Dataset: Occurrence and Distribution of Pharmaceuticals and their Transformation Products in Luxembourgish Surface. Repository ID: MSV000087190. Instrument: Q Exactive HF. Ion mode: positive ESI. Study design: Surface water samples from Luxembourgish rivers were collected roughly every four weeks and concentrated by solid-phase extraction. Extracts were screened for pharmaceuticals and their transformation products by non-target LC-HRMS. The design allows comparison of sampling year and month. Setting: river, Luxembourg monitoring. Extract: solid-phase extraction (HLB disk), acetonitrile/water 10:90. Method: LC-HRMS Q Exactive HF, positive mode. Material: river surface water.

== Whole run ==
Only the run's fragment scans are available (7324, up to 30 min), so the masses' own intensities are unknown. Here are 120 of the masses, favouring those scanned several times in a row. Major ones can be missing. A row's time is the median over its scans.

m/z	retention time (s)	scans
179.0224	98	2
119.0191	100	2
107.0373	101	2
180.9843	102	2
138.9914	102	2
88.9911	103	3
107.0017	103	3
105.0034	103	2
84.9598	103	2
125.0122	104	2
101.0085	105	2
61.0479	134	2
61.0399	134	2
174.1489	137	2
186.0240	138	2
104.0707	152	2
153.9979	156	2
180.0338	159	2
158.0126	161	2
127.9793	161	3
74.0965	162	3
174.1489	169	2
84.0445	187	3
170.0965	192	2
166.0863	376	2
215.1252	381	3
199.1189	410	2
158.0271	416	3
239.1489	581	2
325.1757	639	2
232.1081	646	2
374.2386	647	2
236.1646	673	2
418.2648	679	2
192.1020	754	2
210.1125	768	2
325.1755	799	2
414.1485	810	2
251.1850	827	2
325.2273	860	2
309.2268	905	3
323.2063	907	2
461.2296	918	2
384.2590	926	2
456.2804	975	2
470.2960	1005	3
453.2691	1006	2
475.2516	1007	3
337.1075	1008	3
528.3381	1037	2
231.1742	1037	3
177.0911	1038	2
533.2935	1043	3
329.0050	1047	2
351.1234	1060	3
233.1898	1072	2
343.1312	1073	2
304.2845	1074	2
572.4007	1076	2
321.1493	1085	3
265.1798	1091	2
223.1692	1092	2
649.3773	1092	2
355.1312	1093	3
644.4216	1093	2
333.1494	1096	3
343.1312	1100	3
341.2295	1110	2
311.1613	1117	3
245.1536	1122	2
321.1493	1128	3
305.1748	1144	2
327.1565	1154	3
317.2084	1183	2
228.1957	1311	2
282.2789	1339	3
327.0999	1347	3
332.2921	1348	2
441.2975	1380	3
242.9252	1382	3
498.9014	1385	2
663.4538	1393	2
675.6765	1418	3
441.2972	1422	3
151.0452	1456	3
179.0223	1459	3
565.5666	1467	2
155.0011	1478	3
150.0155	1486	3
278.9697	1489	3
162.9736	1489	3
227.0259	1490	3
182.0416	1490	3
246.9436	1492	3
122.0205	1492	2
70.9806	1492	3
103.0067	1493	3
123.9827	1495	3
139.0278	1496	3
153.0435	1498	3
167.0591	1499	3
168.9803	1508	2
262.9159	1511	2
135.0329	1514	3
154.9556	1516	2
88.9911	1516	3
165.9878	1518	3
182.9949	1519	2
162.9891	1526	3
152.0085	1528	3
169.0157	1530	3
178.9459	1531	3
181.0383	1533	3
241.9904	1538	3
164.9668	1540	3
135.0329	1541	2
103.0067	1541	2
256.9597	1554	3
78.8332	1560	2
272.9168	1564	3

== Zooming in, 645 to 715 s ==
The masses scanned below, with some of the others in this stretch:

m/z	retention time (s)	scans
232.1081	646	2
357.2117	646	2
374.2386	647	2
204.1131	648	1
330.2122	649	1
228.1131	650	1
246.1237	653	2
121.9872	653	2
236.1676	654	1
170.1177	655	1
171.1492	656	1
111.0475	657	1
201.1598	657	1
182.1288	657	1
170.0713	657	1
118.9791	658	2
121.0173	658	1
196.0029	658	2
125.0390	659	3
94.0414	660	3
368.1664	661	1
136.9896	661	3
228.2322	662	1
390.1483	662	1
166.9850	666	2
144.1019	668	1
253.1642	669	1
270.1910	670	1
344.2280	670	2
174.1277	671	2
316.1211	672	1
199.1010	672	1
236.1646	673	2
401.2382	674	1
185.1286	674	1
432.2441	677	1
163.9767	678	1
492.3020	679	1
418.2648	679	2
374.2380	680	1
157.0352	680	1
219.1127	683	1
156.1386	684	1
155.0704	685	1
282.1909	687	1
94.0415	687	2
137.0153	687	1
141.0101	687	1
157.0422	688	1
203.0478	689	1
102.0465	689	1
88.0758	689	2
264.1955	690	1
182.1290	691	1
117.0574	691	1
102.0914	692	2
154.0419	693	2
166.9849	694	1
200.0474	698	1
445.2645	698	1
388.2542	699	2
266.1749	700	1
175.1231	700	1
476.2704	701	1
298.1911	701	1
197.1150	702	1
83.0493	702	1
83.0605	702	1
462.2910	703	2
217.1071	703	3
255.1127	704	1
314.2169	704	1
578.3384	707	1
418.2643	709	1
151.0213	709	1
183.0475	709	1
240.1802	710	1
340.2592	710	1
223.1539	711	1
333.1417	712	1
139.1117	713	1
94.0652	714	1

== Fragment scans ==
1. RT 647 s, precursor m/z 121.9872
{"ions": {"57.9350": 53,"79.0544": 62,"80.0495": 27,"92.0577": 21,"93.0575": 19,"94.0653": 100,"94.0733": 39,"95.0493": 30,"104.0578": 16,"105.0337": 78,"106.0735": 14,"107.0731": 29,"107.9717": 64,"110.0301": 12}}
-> No confident match or formula.

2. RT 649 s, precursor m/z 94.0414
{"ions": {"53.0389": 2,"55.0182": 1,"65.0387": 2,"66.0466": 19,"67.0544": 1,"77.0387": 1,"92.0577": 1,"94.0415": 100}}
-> Neutral losses: CO to 66.0466. Fragments with one fitting formula: 77.0387 C6H5+, 65.0387 C5H5+, 53.0389 C4H5+.

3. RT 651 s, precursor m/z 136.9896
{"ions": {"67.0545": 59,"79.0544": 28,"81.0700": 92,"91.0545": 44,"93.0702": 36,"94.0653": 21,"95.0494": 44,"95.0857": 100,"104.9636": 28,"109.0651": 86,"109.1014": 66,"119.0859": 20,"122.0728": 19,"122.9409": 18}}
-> Neutral losses: CH4O to 104.9636.

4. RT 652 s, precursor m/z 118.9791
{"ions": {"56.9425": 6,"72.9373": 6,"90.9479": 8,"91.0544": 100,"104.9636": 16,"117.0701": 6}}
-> No confident match or formula.

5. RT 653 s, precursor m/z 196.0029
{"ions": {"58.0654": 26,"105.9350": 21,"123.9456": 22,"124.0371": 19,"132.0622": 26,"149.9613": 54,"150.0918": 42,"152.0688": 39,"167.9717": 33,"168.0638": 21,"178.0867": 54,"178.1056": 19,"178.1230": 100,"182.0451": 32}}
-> Likely iron adduct ion: FeC4H12O5+. A better scan would help confirm this.

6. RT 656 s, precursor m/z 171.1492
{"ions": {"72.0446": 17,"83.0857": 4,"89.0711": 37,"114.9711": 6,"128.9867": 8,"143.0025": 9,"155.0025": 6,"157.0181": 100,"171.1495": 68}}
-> Best ion formula, uncertain: C9H19N2O+.

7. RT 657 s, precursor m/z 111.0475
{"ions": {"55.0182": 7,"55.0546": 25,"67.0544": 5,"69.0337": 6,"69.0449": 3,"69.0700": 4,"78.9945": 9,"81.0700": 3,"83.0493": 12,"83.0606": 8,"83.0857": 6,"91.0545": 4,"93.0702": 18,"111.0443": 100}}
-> Unknown.

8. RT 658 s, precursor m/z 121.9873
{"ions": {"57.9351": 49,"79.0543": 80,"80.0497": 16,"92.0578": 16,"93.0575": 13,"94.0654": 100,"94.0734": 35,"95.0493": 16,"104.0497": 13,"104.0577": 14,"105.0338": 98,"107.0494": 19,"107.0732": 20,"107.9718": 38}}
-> No annotation.

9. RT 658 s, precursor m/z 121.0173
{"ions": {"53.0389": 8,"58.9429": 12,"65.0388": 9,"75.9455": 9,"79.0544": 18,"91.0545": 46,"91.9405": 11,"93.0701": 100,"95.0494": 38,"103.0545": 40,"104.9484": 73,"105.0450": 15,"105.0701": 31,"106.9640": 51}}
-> Not annotated.

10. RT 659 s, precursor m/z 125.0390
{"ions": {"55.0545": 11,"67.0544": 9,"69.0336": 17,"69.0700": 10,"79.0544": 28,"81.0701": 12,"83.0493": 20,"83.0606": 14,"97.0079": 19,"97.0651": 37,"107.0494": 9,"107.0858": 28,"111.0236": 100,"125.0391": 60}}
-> Neutral losses: C2H4 to 97.0079.

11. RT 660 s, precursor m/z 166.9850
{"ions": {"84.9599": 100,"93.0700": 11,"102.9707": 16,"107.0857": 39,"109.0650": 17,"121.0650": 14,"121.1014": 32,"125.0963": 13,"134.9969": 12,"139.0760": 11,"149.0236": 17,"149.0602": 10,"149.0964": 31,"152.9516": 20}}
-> Not annotated.

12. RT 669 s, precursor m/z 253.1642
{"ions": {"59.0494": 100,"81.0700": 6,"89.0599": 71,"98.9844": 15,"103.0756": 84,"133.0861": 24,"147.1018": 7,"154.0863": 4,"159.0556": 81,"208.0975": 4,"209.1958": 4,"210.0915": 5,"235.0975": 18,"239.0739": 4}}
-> [M+H]+ of C11H24O6, probably 2,5,8,11,14-Pentaoxahexadecan-16-ol, COCCOCCOCCOCCOCCO.
Fragment ions: 147.1018 C7H15O3+ from *CCOCCOCCOC; 133.0861 C6H13O3+; 103.0756 C5H11O2+ from *CCOCCOC; 89.0599 C4H9O2+; 81.0700 C6H9+; 59.0494 C3H7O+
Chance of each structure for C11H24O6 [M+H]+: 2,5,8,11,14-Pentaoxahexadecan-16-ol, COCCOCCOCCOCCOCCO: 0.87; something else: 0.13

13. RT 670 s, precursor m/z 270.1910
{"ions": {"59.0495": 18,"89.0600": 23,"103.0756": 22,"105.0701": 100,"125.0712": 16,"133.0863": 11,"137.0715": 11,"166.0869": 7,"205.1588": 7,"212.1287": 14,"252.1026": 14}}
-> Comes out with scan 12, and the two masses fit one molecule, C11H24O6, as [M+H]+ there and [M+NH4]+ here. Tentatively 2,5,8,11,14-Pentaoxahexadecan-16-ol, COCCOCCOCCOCCOCCO (C11H24O6, [M+NH4]+). This ion alone may not settle the call.
Fragment ions: 133.0863 C6H13O3+; 105.0701 C8H9+; 103.0756 C5H11O2+; 89.0600 C4H9O2+; 59.0495 C3H7O+

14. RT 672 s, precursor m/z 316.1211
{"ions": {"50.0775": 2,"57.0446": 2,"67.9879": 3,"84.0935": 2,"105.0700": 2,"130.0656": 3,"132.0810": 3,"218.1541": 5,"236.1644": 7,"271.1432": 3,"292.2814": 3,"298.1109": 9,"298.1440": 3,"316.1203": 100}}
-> Ranked ion formulas (unconfirmed): C14H22NO5S+ 0.28. Neutral losses: H2O to 298.1109, SO3 to 236.1644. Fragments with one fitting formula: 132.0810 C9H10N+, 130.0656 C9H8N+, 105.0700 C8H9+, 57.0446 C2H5N2+.

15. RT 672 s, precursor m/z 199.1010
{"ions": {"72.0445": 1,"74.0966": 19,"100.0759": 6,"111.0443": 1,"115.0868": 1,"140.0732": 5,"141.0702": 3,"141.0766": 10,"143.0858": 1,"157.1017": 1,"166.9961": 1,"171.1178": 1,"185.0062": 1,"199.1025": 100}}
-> Fragments with one fitting formula: 157.1017 C12H13+, 141.0702 C11H9+.

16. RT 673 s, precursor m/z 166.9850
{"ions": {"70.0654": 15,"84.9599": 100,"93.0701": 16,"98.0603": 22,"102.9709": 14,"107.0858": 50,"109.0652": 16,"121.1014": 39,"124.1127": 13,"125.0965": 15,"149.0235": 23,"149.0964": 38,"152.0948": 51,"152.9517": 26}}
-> No annotation.

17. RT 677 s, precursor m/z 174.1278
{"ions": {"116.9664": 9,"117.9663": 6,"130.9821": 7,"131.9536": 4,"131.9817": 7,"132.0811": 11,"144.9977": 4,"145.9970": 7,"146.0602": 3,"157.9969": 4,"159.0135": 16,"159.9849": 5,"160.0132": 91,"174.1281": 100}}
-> Best ion formula, uncertain: C12H16N+. This ion alone may not settle the call.

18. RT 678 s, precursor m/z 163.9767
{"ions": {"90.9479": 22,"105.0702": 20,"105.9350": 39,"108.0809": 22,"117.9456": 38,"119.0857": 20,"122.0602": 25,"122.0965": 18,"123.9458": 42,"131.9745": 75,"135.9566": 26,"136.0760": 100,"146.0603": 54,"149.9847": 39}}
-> Likely inorganic or metal-containing ion.

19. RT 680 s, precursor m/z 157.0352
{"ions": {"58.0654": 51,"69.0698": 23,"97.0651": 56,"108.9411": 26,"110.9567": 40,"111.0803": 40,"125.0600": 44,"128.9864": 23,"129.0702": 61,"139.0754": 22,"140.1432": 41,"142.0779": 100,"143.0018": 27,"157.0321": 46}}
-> No confident match or formula.

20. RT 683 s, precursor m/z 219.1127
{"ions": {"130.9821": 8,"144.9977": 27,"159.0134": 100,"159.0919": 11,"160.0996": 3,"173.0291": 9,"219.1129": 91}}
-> Best ion formula, uncertain: C12H15N2O2+. This spectrum alone may not be enough to confirm it. Much of the strong signal is not assigned to this ion.

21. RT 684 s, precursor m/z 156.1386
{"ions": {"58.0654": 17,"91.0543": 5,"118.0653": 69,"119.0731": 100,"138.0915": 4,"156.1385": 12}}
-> Best ion formula, uncertain: C9H18NO+.

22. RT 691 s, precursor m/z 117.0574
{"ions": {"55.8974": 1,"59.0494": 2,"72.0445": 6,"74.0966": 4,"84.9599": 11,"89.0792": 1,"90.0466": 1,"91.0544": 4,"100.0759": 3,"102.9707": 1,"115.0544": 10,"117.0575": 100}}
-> Neutral losses: HCN to 90.0466.

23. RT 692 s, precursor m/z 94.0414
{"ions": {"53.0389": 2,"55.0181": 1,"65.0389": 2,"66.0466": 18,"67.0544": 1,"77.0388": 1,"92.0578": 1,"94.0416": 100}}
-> Neutral losses: CO to 66.0466. Fragments with one fitting formula: 65.0389 C5H5+, 55.0181 C3H3O+, 53.0389 C4H5+.

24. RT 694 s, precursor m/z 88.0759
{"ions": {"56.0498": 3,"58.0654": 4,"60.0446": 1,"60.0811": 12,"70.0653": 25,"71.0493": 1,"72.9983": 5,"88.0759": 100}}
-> Likely formula C4H9NO ([M+H]+, ion C4H10NO+).
Fragment ions: 88.0759 C4H10NO+ (precursor); 71.0493 C4H7O+ (loss of NH3); 70.0653 C4H8N+ (loss of H2O); 60.0811 C3H10N+ (loss of CO); 60.0446 C2H6NO+ (loss of C2H4); 58.0654 C3H8N+ (loss of CH2O); 56.0498 C3H6N+ (loss of CH4O)
Chance of each structure for C4H9NO [M+H]+: 2-(1-Aziridinyl)ethanol, OCCN1CC1: 0.16; butanal oxime, CCCC=NO: 0.03; N-propylformamide, CCCNC=O: 0.03; something else: 0.78

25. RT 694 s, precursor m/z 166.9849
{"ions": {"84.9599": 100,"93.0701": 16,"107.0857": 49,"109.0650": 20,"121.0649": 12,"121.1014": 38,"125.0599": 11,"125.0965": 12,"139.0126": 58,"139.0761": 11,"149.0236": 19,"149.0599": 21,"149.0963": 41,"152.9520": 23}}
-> No annotation.

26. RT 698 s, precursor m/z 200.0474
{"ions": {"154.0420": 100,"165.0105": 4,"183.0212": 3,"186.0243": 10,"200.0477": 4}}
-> Tentatively Fenclonine, NC(Cc1ccc(Cl)cc1)C(=O)O (C9H10ClNO2, [M+H]+).
Fragment ions: 200.0477 C9H11ClNO2+ (precursor); 165.0105 C9H6ClO+ (loss of H2O + NH3); 154.0420 C8H9ClN+ (loss of CH2O2)
Chance of each structure for C9H10ClNO2 [M+H]+: Fenclonine, NC(Cc1ccc(Cl)cc1)C(=O)O: 0.57; something else: 0.43

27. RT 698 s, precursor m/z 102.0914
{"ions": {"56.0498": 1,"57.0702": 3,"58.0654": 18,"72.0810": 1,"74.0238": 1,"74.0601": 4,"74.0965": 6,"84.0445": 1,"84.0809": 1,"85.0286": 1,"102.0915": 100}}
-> Ion formula C5H12NO+; adduct and structure open.
Fragment ions: 102.0915 C5H12NO+ (precursor); 84.0809 C5H10N+ (loss of H2O); 74.0965 C4H12N+ (loss of CO); 74.0601 C3H8NO+ (loss of C2H4); 72.0810 C4H10N+ (loss of CH2O); 58.0654 C3H8N+ (loss of C2H4O); 57.0702 C4H9+ (loss of CH3NO); 56.0498 C3H6N+ (loss of C2H6O)

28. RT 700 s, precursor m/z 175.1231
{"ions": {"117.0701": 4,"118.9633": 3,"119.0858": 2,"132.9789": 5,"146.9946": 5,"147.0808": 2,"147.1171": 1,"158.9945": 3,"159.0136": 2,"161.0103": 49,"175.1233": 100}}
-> Best ion formula, uncertain: C11H15N2+. This ion alone may not settle the call.

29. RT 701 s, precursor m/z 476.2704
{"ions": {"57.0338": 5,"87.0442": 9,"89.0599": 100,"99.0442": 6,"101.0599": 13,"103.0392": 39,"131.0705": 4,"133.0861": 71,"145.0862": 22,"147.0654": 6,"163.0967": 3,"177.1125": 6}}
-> Likely formula C19H38O12 ([M+NH4]+, ion C19H42NO12+).
Fragment ions: 177.1125 C8H17O4+; 147.0654 C6H11O4+; 145.0862 C7H13O3+; 133.0861 C6H13O3+; 103.0392 C4H7O3+; 101.0599 C5H9O2+; 99.0442 C5H7O2+; 89.0599 C4H9O2+; 87.0442 C4H7O2+; 57.0338 C3H5O+

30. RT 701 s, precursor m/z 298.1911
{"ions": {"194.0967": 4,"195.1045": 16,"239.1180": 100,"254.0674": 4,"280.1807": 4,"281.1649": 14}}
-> [M+H]+ of C18H23N3O, probably mono-isopropyl-disopyramide, CC(C)NCCC(C(N)=O)(c1ccccc1)c1ccccn1. Class: Pyridines and derivatives.
Fragment ions: 281.1649 C18H21N2O+ (loss of NH3); 280.1807 C18H22N3+ (loss of H2O); 239.1180 C15H15N2O+ from *CCC(C(N)=O)(c1ccccc1)c1ccccn1; 195.1045 C14H13N+•; 194.0967 C14H12N+
Chance of each structure for C18H23N3O [M+H]+: mono-isopropyl-disopyramide, CC(C)NCCC(C(N)=O)(c1ccccc1)c1ccccn1: 0.79; something else: 0.21

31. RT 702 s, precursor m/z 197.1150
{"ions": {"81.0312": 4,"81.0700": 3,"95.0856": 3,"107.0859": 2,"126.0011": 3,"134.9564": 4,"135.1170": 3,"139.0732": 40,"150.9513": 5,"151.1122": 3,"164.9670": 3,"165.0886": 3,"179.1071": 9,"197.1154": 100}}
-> Likely formula C9H18O3 ([M+Na]+, ion C9H18NaO3+).
Fragment ions: 197.1154 C9H18NaO3+ (precursor); 165.0886 C8H14NaO2+ (loss of CH4O); 139.0732 C6H12NaO2+ (loss of C3H6O); 107.0859 C8H11+; 95.0856 C7H11+; 81.0700 C6H9+; 81.0312 C3H6NaO+

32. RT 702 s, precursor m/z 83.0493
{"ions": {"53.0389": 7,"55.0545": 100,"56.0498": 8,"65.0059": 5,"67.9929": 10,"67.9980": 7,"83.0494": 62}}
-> Best ion formula, uncertain: C5H7O+.
Fragment ions: 83.0494 C5H7O+ (precursor); 55.0545 C4H7+ (loss of CO); 53.0389 C4H5+ (loss of CH2O)

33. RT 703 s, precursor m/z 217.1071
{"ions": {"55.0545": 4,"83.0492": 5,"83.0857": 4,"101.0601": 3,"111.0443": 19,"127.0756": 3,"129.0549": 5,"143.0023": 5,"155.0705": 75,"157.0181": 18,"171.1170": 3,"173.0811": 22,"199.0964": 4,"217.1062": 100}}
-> Likely formula C10H16O5 ([M+H]+, ion C10H17O5+).
Fragment ions: 217.1062 C10H17O5+ (precursor); 199.0964 C10H15O4+ (loss of H2O); 173.0811 C8H13O4+ (loss of C2H4O); 155.0705 C8H11O3+ (loss of C2H6O2); 129.0549 C6H9O3+ (loss of C4H8O2); 127.0756 C7H11O2+ (loss of C3H6O3); 111.0443 C6H7O2+; 101.0601 C5H9O2+; 83.0857 C6H11+; 83.0492 C5H7O+; 55.0545 C4H7+
Chance of each structure: Lactone G (AA-DEG), O=C1CCCCC(=O)OCCOCCO1 as [M+H]+: 0.21; bis(2-hydroxyethyl) hexanedioate, O=C(CCCCC(=O)OCCO)OCCO as [M+H-H2O]+: 0.06; something else: 0.73

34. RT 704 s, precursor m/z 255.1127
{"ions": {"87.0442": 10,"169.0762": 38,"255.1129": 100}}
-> Best ion formula, uncertain: C15H15N2O2+.
Fragment ions: 255.1129 C15H15N2O2+ (precursor); 169.0762 C11H9N2+ (loss of C4H6O2); 87.0442 C4H7O2+

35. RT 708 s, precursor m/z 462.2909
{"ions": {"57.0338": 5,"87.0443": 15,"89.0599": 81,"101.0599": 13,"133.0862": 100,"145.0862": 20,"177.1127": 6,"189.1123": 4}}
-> Likely formula C19H40O11 ([M+NH4]+, ion C19H44NO11+).
Fragment ions: 189.1123 C9H17O4+; 177.1127 C8H17O4+; 145.0862 C7H13O3+; 133.0862 C6H13O3+; 101.0599 C5H9O2+; 89.0599 C4H9O2+; 87.0443 C4H7O2+; 57.0338 C3H5O+
Chance of each structure for C19H40O11 [M+NH4]+: OCCOCCOCCOCCOCC(O)COCCOCCOCCOCCO (in silico): 0.06; OCCOCCOCCOCCOCCOCC(O)COCCOCCOCCO (in silico): 0.05; something else: 0.89

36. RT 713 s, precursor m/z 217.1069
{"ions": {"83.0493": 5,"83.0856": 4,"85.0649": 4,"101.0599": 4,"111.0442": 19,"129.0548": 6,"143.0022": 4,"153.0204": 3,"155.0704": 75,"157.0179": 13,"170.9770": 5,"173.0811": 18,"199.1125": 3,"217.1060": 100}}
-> Likely formula C10H16O5 ([M+H]+, ion C10H17O5+).
Fragment ions: 217.1060 C10H17O5+ (precursor); 173.0811 C8H13O4+ (loss of C2H4O); 155.0704 C8H11O3+ (loss of C2H6O2); 129.0548 C6H9O3+ (loss of C4H8O2); 111.0442 C6H7O2+; 101.0599 C5H9O2+; 85.0649 C5H9O+; 83.0856 C6H11+; 83.0493 C5H7O+
Chance of each structure: Lactone G (AA-DEG), O=C1CCCCC(=O)OCCOCCO1 as [M+H]+: 0.21; bis(2-hydroxyethyl) hexanedioate, O=C(CCCCC(=O)OCCO)OCCO as [M+H-H2O]+: 0.06; something else: 0.73

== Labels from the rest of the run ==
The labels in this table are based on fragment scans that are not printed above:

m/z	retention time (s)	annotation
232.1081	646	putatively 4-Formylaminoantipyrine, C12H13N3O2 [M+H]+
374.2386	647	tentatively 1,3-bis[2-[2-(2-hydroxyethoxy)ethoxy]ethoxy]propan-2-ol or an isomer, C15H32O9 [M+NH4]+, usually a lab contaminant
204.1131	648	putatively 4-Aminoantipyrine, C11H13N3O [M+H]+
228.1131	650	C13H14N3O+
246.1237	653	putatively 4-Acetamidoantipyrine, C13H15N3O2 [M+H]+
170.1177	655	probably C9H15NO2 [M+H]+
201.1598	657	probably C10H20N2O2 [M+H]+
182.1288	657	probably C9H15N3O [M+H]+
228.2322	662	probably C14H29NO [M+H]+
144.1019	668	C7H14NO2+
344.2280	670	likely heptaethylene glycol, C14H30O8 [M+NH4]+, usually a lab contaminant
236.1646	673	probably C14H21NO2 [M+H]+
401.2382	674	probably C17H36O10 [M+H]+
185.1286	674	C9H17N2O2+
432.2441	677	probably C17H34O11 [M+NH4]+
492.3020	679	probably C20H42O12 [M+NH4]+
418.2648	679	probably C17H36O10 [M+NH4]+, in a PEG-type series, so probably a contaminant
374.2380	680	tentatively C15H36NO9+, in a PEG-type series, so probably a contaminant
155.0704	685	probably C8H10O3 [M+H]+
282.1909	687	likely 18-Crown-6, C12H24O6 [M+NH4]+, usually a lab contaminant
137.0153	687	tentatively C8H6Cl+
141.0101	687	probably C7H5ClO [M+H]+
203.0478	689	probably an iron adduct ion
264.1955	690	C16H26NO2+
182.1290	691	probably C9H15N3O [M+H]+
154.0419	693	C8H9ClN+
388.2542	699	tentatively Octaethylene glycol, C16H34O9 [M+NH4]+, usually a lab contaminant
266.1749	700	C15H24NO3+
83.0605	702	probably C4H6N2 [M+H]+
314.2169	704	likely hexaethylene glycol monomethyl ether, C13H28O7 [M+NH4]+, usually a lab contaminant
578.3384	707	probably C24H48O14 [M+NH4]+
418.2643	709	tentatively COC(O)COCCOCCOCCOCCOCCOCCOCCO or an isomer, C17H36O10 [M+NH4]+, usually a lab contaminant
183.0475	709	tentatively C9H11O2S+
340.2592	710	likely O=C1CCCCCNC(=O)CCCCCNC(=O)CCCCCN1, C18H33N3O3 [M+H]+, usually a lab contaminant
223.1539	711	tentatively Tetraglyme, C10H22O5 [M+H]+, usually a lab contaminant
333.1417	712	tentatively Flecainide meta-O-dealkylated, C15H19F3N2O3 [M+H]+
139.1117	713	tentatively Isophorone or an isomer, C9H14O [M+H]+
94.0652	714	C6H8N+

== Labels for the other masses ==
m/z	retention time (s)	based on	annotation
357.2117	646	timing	probably [M+H]+ of the molecule that gives 374.2386 (C15H32O9), usually a lab contaminant
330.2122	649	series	likely a PEG-type polymer or detergent, in a series with steps of C2H4O
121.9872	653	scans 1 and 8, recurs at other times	not assigned (perhaps background, or a peak's tail)
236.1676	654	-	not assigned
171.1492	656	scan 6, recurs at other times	tentatively C9H19N2O+ (perhaps background, or a peak's tail)
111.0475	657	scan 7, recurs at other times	not assigned (perhaps background, or a peak's tail)
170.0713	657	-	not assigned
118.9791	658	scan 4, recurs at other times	not assigned (perhaps background, or a peak's tail)
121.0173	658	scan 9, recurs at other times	not assigned (perhaps background, or a peak's tail)
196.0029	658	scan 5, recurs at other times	probably an iron adduct ion (perhaps background, or a peak's tail)
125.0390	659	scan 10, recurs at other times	not assigned (perhaps background, or a peak's tail)
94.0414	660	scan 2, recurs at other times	not assigned (perhaps background, or a peak's tail)
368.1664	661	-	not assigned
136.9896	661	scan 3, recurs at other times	not assigned (perhaps background, or a peak's tail)
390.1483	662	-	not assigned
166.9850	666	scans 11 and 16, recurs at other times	not assigned (perhaps background, or a peak's tail)
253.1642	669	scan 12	likely 2,5,8,11,14-Pentaoxahexadecan-16-ol, C11H24O6 [M+H]+, usually a lab contaminant
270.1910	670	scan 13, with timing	probably [M+NH4]+ of the molecule that gives 253.1642 (likely 2,5,8,11,14-Pentaoxahexadecan-16-ol), usually a lab contaminant
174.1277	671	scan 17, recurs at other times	tentatively C12H16N+ (perhaps background, or a peak's tail)
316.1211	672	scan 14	not assigned
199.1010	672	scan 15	not assigned
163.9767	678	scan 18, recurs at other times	probably an inorganic or metal-containing ion (perhaps background, or a peak's tail)
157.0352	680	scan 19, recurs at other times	not assigned (perhaps background, or a peak's tail)
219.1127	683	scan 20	tentatively C12H15N2O2+ (the spectrum may be mixed)
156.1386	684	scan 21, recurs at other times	tentatively C9H18NO+ (perhaps background, or a peak's tail)
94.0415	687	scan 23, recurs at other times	not assigned (perhaps background, or a peak's tail)
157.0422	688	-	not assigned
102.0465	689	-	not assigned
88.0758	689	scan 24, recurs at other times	probably C4H9NO [M+H]+ (perhaps background, or a peak's tail)
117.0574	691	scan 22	not assigned
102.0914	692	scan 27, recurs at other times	C5H12NO+ (perhaps background, or a peak's tail)
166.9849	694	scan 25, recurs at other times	not assigned (perhaps background, or a peak's tail)
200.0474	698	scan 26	tentatively Fenclonine, C9H10ClNO2 [M+H]+, often an added standard
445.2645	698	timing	probably [M+H]+ of the molecule that gives 462.2910 (C19H40O11), in a PEG-type series, so probably a contaminant
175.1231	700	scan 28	tentatively C11H15N2+
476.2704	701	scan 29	probably C19H38O12 [M+NH4]+
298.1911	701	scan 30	likely mono-isopropyl-disopyramide, C18H23N3O [M+H]+
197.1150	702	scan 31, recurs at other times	probably C9H18O3 [M+Na]+ (perhaps background, or a peak's tail)
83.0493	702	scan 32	tentatively C5H7O+
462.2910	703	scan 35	probably C19H40O11 [M+NH4]+, in a PEG-type series, so probably a contaminant
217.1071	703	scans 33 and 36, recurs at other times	probably C10H16O5 [M+H]+ (perhaps background, or a peak's tail)
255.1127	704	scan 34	tentatively C15H15N2O2+
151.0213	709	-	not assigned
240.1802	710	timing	probably [M+NH4]+ of the molecule that gives 223.1539 (tentatively Tetraglyme), usually a lab contaminant

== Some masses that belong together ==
- At 647 s, 2 masses probably come from one molecule, tentatively 1,3-bis[2-[2-(2-hydroxyethoxy)ethoxy]ethoxy]propan-2-ol or an isomer (C15H32O9), usually a lab contaminant: 374.2386 [M+NH4]+ and 357.2117 [M+H]+.
- At 669 s, 2 masses probably come from one molecule, likely 2,5,8,11,14-Pentaoxahexadecan-16-ol (C11H24O6), usually a lab contaminant: 253.1642 [M+H]+ and 270.1910 [M+NH4]+.
- At 703 s, 2 masses probably come from one molecule, C19H40O11, in a PEG-type series, so probably a contaminant: 462.2910 [M+NH4]+ and 445.2645 [M+H]+.
- At 711 s, 2 masses probably come from one molecule, tentatively Tetraglyme (C10H22O5), usually a lab contaminant: 223.1539 [M+H]+ and 240.1802 [M+NH4]+.